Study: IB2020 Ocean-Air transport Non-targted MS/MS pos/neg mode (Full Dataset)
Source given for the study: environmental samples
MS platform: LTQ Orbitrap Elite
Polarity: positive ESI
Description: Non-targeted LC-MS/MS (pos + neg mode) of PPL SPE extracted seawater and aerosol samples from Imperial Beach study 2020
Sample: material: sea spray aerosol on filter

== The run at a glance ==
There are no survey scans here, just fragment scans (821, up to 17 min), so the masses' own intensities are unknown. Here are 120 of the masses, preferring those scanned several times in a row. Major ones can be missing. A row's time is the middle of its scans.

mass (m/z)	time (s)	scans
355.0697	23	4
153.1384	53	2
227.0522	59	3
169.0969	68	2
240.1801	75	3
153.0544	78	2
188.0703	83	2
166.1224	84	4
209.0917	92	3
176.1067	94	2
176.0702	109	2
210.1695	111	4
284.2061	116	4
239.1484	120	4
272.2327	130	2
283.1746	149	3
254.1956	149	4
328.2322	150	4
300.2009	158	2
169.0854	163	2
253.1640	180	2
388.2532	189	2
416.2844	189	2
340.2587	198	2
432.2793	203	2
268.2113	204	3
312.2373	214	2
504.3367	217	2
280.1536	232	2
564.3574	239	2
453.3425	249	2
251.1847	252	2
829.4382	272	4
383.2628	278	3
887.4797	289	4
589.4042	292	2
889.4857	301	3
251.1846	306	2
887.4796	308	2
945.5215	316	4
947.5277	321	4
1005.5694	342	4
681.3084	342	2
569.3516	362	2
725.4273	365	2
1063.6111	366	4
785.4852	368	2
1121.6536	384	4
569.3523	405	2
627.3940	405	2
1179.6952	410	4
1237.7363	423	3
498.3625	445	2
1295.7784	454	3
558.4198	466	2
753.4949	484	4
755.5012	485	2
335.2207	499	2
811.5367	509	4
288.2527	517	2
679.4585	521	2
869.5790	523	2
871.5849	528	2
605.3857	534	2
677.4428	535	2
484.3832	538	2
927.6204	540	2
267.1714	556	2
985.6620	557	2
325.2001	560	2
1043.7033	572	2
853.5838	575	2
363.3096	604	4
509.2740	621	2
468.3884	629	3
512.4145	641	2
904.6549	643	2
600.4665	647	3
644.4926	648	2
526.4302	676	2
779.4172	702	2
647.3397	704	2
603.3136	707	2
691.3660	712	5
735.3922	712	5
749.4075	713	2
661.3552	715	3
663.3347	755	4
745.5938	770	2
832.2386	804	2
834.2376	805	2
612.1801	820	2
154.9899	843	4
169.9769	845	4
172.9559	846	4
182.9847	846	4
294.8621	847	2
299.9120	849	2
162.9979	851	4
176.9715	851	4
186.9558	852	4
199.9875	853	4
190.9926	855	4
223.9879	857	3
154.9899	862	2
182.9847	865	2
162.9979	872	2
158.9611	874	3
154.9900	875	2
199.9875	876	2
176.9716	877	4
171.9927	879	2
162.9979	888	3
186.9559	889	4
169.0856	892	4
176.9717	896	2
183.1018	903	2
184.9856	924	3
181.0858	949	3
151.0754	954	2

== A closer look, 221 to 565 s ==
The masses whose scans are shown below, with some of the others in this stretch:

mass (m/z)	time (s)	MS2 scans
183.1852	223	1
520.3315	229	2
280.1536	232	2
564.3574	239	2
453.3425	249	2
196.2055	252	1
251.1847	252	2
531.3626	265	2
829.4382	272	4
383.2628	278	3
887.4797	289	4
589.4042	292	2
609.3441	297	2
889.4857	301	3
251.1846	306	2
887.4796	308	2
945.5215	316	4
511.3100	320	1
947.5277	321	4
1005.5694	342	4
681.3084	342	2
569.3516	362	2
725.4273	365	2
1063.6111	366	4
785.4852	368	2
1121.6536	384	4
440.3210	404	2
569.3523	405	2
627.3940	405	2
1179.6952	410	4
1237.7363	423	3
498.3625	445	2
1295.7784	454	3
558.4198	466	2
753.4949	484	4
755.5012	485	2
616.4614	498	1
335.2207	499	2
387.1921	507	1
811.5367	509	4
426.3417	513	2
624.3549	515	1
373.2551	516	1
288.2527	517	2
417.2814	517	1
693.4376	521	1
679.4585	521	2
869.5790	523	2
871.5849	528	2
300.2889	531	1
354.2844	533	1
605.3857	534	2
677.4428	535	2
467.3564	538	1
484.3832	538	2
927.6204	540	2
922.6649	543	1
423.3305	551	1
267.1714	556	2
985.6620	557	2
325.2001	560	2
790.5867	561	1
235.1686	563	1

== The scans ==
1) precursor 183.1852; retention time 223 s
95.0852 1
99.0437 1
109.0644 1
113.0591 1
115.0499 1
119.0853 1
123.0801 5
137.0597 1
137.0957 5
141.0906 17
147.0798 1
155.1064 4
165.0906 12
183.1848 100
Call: By mass alone: 95.0852 C7H11+.

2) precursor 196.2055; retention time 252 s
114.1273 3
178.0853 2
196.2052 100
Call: C13H26N+; most likely C13H25N as [M+H]+. No structure assigned. (p = 0.88).
Candidates for C13H25N [M+H]+, with the chance of each: N,N-Dicyclohexylmethylamine, CN(C1CCCCC1)C1CCCCC1: 0.48; not listed: 0.52
Peak assignments: 114.1273 C7H16N+ (loss of C6H10); 196.2052 C13H26N+ precursor

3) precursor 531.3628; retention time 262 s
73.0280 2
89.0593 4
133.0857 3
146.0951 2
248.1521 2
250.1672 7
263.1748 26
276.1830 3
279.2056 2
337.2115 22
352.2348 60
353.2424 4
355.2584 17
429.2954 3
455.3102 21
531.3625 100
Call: By mass alone: 133.0857 C6H13O3+, 89.0593 C4H9O2+. Ranked ion formulas (unconfirmed): C27H51N2O8+ 0.36.

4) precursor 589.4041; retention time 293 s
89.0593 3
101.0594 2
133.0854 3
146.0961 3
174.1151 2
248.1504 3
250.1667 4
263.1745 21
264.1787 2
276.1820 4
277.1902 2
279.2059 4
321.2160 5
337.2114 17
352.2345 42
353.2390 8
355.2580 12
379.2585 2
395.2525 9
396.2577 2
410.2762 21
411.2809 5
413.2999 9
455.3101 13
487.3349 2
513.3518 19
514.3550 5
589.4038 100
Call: By mass alone: 146.0961 C10H12N+, 133.0854 C6H13O3+, 89.0593 C4H9O2+.

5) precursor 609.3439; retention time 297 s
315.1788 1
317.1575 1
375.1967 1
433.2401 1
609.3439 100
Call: Ion formula probably C40H46N2NaO2+. This ion alone may not settle the call.

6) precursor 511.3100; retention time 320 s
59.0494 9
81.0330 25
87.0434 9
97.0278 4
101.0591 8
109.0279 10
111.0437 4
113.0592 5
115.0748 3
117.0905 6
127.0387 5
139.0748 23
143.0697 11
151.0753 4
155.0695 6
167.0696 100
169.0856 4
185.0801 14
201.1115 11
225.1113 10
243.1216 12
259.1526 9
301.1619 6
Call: C24H47O11+; most likely C24H46O11 as [M+H]+. No structure assigned. (p = 0.74).
Peak assignments: 59.0494 C3H7O+; 81.0330 C5H5O+; 87.0434 C4H7O2+; 101.0591 C5H9O2+; 109.0279 C6H5O2+; 113.0592 C6H9O2+; 117.0905 C6H13O2+; 127.0387 C6H7O3+; 139.0748 C8H11O2+; 143.0697 C7H11O3+; 155.0695 C8H11O3+; 167.0696 C9H11O3+; 169.0856 C9H13O3+; 185.0801 C9H13O4+; 201.1115 C10H17O4+; 225.1113 C12H17O4+; 243.1216 C12H19O5+; 259.1526 C13H23O5+

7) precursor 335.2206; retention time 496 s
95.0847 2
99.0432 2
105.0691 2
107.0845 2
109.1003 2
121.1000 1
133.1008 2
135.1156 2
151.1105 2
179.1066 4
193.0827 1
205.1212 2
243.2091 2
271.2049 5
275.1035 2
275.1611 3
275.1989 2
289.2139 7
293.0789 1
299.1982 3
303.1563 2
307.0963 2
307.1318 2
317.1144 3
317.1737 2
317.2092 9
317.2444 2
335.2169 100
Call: Mass differences fit H2O to 317.2092, 2 H2O to 299.1982, CH2O2 to 289.2139, CH2O2 + H2O to 271.2049. By mass alone: 133.1008 C10H13+, 105.0691 C8H9+, 95.0847 C7H11+.

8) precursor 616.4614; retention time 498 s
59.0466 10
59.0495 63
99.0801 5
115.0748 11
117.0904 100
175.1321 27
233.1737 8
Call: [M+NH4]+ of C30H62O11; best candidate, uncertain: PPG (10), CC(O)COC(C)COC(C)COC(C)COC(C)COC(C)COC(C)COC(C)COC(C)COC(C)CO. (p = 0.65). Likely class: Organooxygen compounds.
Candidates for C30H62O11 [M+NH4]+, with the chance of each: PPG (10), CC(O)COC(C)COC(C)COC(C)COC(C)COC(C)COC(C)COC(C)COC(C)COC(C)CO: 0.65; CC(O)COC(C)COC(C)COC(C)COC(C)COCC(C)OCC(C)OCC(C)OCC(C)OCC(C)O: 0.07; not listed: 0.28
Peak assignments: 59.0495 C3H7O+; 99.0801 C6H11O+; 115.0748 C6H11O2+; 117.0904 C6H13O2+; 175.1321 C9H19O3+; 233.1737 C12H25O4+

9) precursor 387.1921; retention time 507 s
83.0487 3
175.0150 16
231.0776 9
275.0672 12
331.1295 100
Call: Ion formula probably C21H32KO4+. This ion alone may not settle the call. (p = 0.59).
Peak assignments: 175.0150 C8H8KO2+; 231.0776 C12H16KO2+ (loss of C9H16O2); 275.0672 C13H16KO4+ (loss of C8H16); 331.1295 C17H24KO4+ (loss of C4H8)

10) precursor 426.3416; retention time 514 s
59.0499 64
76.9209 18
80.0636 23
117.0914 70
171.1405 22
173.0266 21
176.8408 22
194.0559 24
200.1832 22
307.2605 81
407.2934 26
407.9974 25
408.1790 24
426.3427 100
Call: The ion is C21H48NO7+. This scan alone may not settle the call.

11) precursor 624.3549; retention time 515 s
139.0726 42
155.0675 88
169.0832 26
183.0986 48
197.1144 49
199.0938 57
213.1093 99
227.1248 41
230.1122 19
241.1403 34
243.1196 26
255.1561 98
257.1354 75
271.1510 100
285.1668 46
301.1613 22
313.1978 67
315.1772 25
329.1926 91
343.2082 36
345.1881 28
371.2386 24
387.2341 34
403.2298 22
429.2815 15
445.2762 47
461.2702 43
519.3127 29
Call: Ranked ion formulas (unconfirmed): C27H55NNaO13+ 0.08.

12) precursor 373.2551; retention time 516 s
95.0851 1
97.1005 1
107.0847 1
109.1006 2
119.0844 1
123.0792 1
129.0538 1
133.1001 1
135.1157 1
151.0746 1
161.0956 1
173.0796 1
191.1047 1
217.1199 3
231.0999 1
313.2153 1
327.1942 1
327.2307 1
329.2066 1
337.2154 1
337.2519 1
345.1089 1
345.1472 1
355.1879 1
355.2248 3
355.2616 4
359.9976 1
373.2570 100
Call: By mass alone: 129.0538 C6H9O3+, 109.1006 C8H13+, 97.1005 C7H13+, 95.0851 C7H11+.

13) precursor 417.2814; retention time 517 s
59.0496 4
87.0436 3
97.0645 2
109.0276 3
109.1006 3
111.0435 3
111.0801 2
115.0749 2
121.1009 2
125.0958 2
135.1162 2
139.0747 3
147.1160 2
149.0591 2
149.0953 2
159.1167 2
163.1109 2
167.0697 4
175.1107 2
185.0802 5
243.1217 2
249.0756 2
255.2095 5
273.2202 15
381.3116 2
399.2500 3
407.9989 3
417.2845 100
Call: By mass alone: 167.0697 C9H11O3+, 163.1109 C11H15O+, 159.1167 C12H15+, 149.0953 C10H13O+, 147.1160 C11H15+, 135.1162 C10H15+, 125.0958 C8H13O+, 121.1009 C9H13+, 115.0749 C6H11O2+, 111.0801 C7H11O+, 111.0435 C6H7O2+, 109.1006 C8H13+, 109.0276 C6H5O2+, 97.0645 C6H9O+, 87.0436 C4H7O2+.

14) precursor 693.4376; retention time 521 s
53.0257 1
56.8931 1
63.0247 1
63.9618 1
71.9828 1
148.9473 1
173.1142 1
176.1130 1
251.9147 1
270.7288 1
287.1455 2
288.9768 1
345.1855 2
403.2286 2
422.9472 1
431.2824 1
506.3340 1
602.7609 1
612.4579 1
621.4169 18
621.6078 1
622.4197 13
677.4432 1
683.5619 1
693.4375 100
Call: C33H66NaO13+; most likely C33H66O13 as [M+Na]+. No structure assigned. This ion alone may not settle the call. (p = 0.89).
Peak assignments: 287.1455 C12H24NaO6+; 403.2286 C18H36NaO8+; 693.4375 C33H66NaO13+ precursor

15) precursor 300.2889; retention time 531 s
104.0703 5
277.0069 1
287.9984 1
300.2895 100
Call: C18H38NO2+; most likely C18H37NO2 as [M+H]+. No structure assigned. (p = 0.74).
Peak assignments: 104.0703 C4H10NO2+ (loss of C14H28); 300.2895 C18H38NO2+ precursor

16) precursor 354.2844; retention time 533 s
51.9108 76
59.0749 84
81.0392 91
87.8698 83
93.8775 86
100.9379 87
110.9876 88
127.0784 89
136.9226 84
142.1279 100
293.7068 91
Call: The ion is C17H40NO6+. This scan alone may not settle the call.

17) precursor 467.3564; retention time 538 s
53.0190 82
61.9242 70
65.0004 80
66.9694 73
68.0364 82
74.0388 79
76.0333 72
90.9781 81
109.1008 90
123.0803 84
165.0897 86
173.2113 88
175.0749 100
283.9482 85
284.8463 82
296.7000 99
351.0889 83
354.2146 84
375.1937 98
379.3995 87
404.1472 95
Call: Ion formula probably C24H51O8+. This scan alone may not settle the call.

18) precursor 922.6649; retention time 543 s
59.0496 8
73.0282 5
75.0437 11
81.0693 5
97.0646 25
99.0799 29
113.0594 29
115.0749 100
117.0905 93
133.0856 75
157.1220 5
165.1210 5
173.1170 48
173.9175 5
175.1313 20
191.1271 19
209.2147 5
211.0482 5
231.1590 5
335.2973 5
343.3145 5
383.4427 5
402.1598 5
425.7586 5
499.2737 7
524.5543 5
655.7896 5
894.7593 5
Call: Ion formula probably C45H96NO17+. (p = 0.58).
Peak assignments: 59.0496 C3H7O+; 73.0282 C3H5O2+; 75.0437 C3H7O2+; 81.0693 C6H9+; 97.0646 C6H9O+; 99.0799 C6H11O+; 113.0594 C6H9O2+; 115.0749 C6H11O2+; 117.0905 C6H13O2+; 133.0856 C6H13O3+; 157.1220 C9H17O2+; 173.1170 C9H17O3+; 175.1313 C9H19O3+; 191.1271 C9H19O4+; 231.1590 C12H23O4+; 402.1598 C14H28NO12+; 499.2737 C22H43O12+

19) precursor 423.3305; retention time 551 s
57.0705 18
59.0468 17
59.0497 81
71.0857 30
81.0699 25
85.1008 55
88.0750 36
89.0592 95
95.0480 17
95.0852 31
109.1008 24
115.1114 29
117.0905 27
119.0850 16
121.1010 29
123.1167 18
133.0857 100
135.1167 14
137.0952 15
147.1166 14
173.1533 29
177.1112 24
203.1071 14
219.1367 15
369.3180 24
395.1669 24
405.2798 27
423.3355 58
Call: C22H47O7+; most likely C22H46O7 as [M+H]+. No structure assigned. (p = 0.81). Likely class: Organooxygen compounds.
Candidates for C22H46O7 [M+H]+, with the chance of each: CCCCCCCCCCOCCOCCOCCOCCOCCOCCO: 0.29; CCCCCCOCCOCCOCCOCCOCCOCCOCCCC: 0.06; not listed: 0.65
Peak assignments: 57.0705 C4H9+; 59.0497 C3H7O+; 71.0857 C5H11+; 81.0699 C6H9+; 85.1008 C6H13+; 89.0592 C4H9O2+; 95.0480 C6H7O+; 95.0852 C7H11+; 109.1008 C8H13+; 115.1114 C7H15O+; 117.0905 C6H13O2+; 119.0850 C9H11+; 121.1010 C9H13+; 123.1167 C9H15+; 133.0857 C6H13O3+; 135.1167 C10H15+; 137.0952 C9H13O+; 147.1166 C11H15+; 173.1533 C10H21O2+; 177.1112 C8H17O4+; 219.1367 C14H19O2+

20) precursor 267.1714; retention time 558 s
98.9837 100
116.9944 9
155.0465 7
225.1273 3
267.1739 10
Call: Likely Tributyl phosphate, CCCCOP(=O)(OCCCC)OCCCC (C12H27O4P, [M+H]+). (p = 0.83). Likely class: Organic phosphoric acids and derivatives.
Candidates for C12H27O4P [M+H]+, with the chance of each: Tributyl phosphate, CCCCOP(=O)(OCCCC)OCCCC: 0.83; not listed: 0.17
Peak assignments: 98.9837 H4O4P+ (loss of C12H24); 155.0465 C4H12O4P+ (loss of C8H16); 267.1739 C12H28O4P+ precursor

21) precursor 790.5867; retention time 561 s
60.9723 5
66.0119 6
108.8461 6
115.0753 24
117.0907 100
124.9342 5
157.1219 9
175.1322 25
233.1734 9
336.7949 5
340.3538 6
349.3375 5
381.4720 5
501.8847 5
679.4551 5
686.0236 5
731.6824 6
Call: [M+NH4]+ of C39H80O14; best candidate, uncertain: CC(O)COC(C)COC(C)COC(C)COC(C)COC(C)COC(C)COC(C)COC(C)COC(C)COC(C)COC(C)COC(C)CO. (p = 0.69). Likely class: Organooxygen compounds. This scan alone may not settle the call.
Candidates for C39H80O14 [M+NH4]+, with the chance of each: CC(O)COC(C)COC(C)COC(C)COC(C)COC(C)COC(C)COC(C)COC(C)COC(C)COC(C)COC(C)COC(C)CO: 0.69; not listed: 0.31
Peak assignments: 115.0753 C6H11O2+; 117.0907 C6H13O2+; 157.1219 C9H17O2+; 175.1322 C9H19O3+; 233.1734 C12H25O4+

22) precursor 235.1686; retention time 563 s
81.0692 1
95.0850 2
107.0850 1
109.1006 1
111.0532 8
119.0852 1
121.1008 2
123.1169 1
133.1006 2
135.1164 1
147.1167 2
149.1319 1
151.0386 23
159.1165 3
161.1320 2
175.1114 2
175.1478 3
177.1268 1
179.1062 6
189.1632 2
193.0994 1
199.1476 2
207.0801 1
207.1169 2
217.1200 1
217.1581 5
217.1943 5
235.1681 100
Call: C15H23O2+; most likely C15H22O2 as [M+H]+. No structure assigned.

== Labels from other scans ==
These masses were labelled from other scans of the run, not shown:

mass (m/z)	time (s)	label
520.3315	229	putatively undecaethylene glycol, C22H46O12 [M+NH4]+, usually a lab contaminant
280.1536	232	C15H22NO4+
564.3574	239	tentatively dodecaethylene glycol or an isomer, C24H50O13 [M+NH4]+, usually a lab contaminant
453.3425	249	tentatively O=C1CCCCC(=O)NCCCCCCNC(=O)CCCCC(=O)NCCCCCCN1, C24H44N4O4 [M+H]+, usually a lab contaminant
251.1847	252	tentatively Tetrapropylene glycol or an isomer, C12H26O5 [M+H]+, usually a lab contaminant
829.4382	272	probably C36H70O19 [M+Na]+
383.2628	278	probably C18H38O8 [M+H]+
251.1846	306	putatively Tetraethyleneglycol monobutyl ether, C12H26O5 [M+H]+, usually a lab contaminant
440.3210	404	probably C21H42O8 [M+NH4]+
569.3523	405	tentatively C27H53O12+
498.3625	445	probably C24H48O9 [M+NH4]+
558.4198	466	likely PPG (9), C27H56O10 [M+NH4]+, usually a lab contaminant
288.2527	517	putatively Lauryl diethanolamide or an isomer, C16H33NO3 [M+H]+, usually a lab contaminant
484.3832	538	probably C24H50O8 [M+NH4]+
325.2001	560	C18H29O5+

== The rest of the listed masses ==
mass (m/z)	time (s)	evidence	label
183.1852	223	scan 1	unknown
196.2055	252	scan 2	probably C13H25N [M+H]+
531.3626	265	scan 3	unknown
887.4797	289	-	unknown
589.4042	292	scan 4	unknown
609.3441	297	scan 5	tentatively C40H46N2NaO2+
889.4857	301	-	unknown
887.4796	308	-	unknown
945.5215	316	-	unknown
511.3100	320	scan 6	probably C24H46O11 [M+H]+
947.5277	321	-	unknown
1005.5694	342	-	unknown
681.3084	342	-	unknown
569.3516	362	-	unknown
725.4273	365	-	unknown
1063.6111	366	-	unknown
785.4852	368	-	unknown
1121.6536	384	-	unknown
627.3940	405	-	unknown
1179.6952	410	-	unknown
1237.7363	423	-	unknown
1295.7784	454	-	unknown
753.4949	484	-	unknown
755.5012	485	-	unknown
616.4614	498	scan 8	tentatively PPG (10), C30H62O11 [M+NH4]+, usually a lab contaminant
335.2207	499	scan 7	unknown
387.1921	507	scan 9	tentatively C21H32KO4+
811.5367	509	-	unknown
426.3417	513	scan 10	probably C21H48NO7+
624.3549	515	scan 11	unknown
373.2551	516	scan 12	unknown
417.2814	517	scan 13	unknown
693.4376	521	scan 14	probably C33H66O13 [M+Na]+
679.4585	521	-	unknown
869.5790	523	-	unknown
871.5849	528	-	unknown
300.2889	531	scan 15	probably C18H37NO2 [M+H]+
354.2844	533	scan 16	probably C17H40NO6+
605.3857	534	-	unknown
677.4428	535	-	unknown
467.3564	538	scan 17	tentatively C24H51O8+
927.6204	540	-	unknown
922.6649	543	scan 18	tentatively C45H96NO17+
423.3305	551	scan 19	probably C22H46O7 [M+H]+
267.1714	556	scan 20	likely Tributyl phosphate, C12H27O4P [M+H]+, usually a lab contaminant
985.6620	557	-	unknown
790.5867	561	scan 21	tentatively CC(O)COC(C)COC(C)COC(C)COC(C)COC(C)COC(C)COC(C)COC(C)COC(C)COC(C)COC(C)COC(C)CO, C39H80O14 [M+NH4]+, usually a lab contaminant
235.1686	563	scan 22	probably C15H22O2 [M+H]+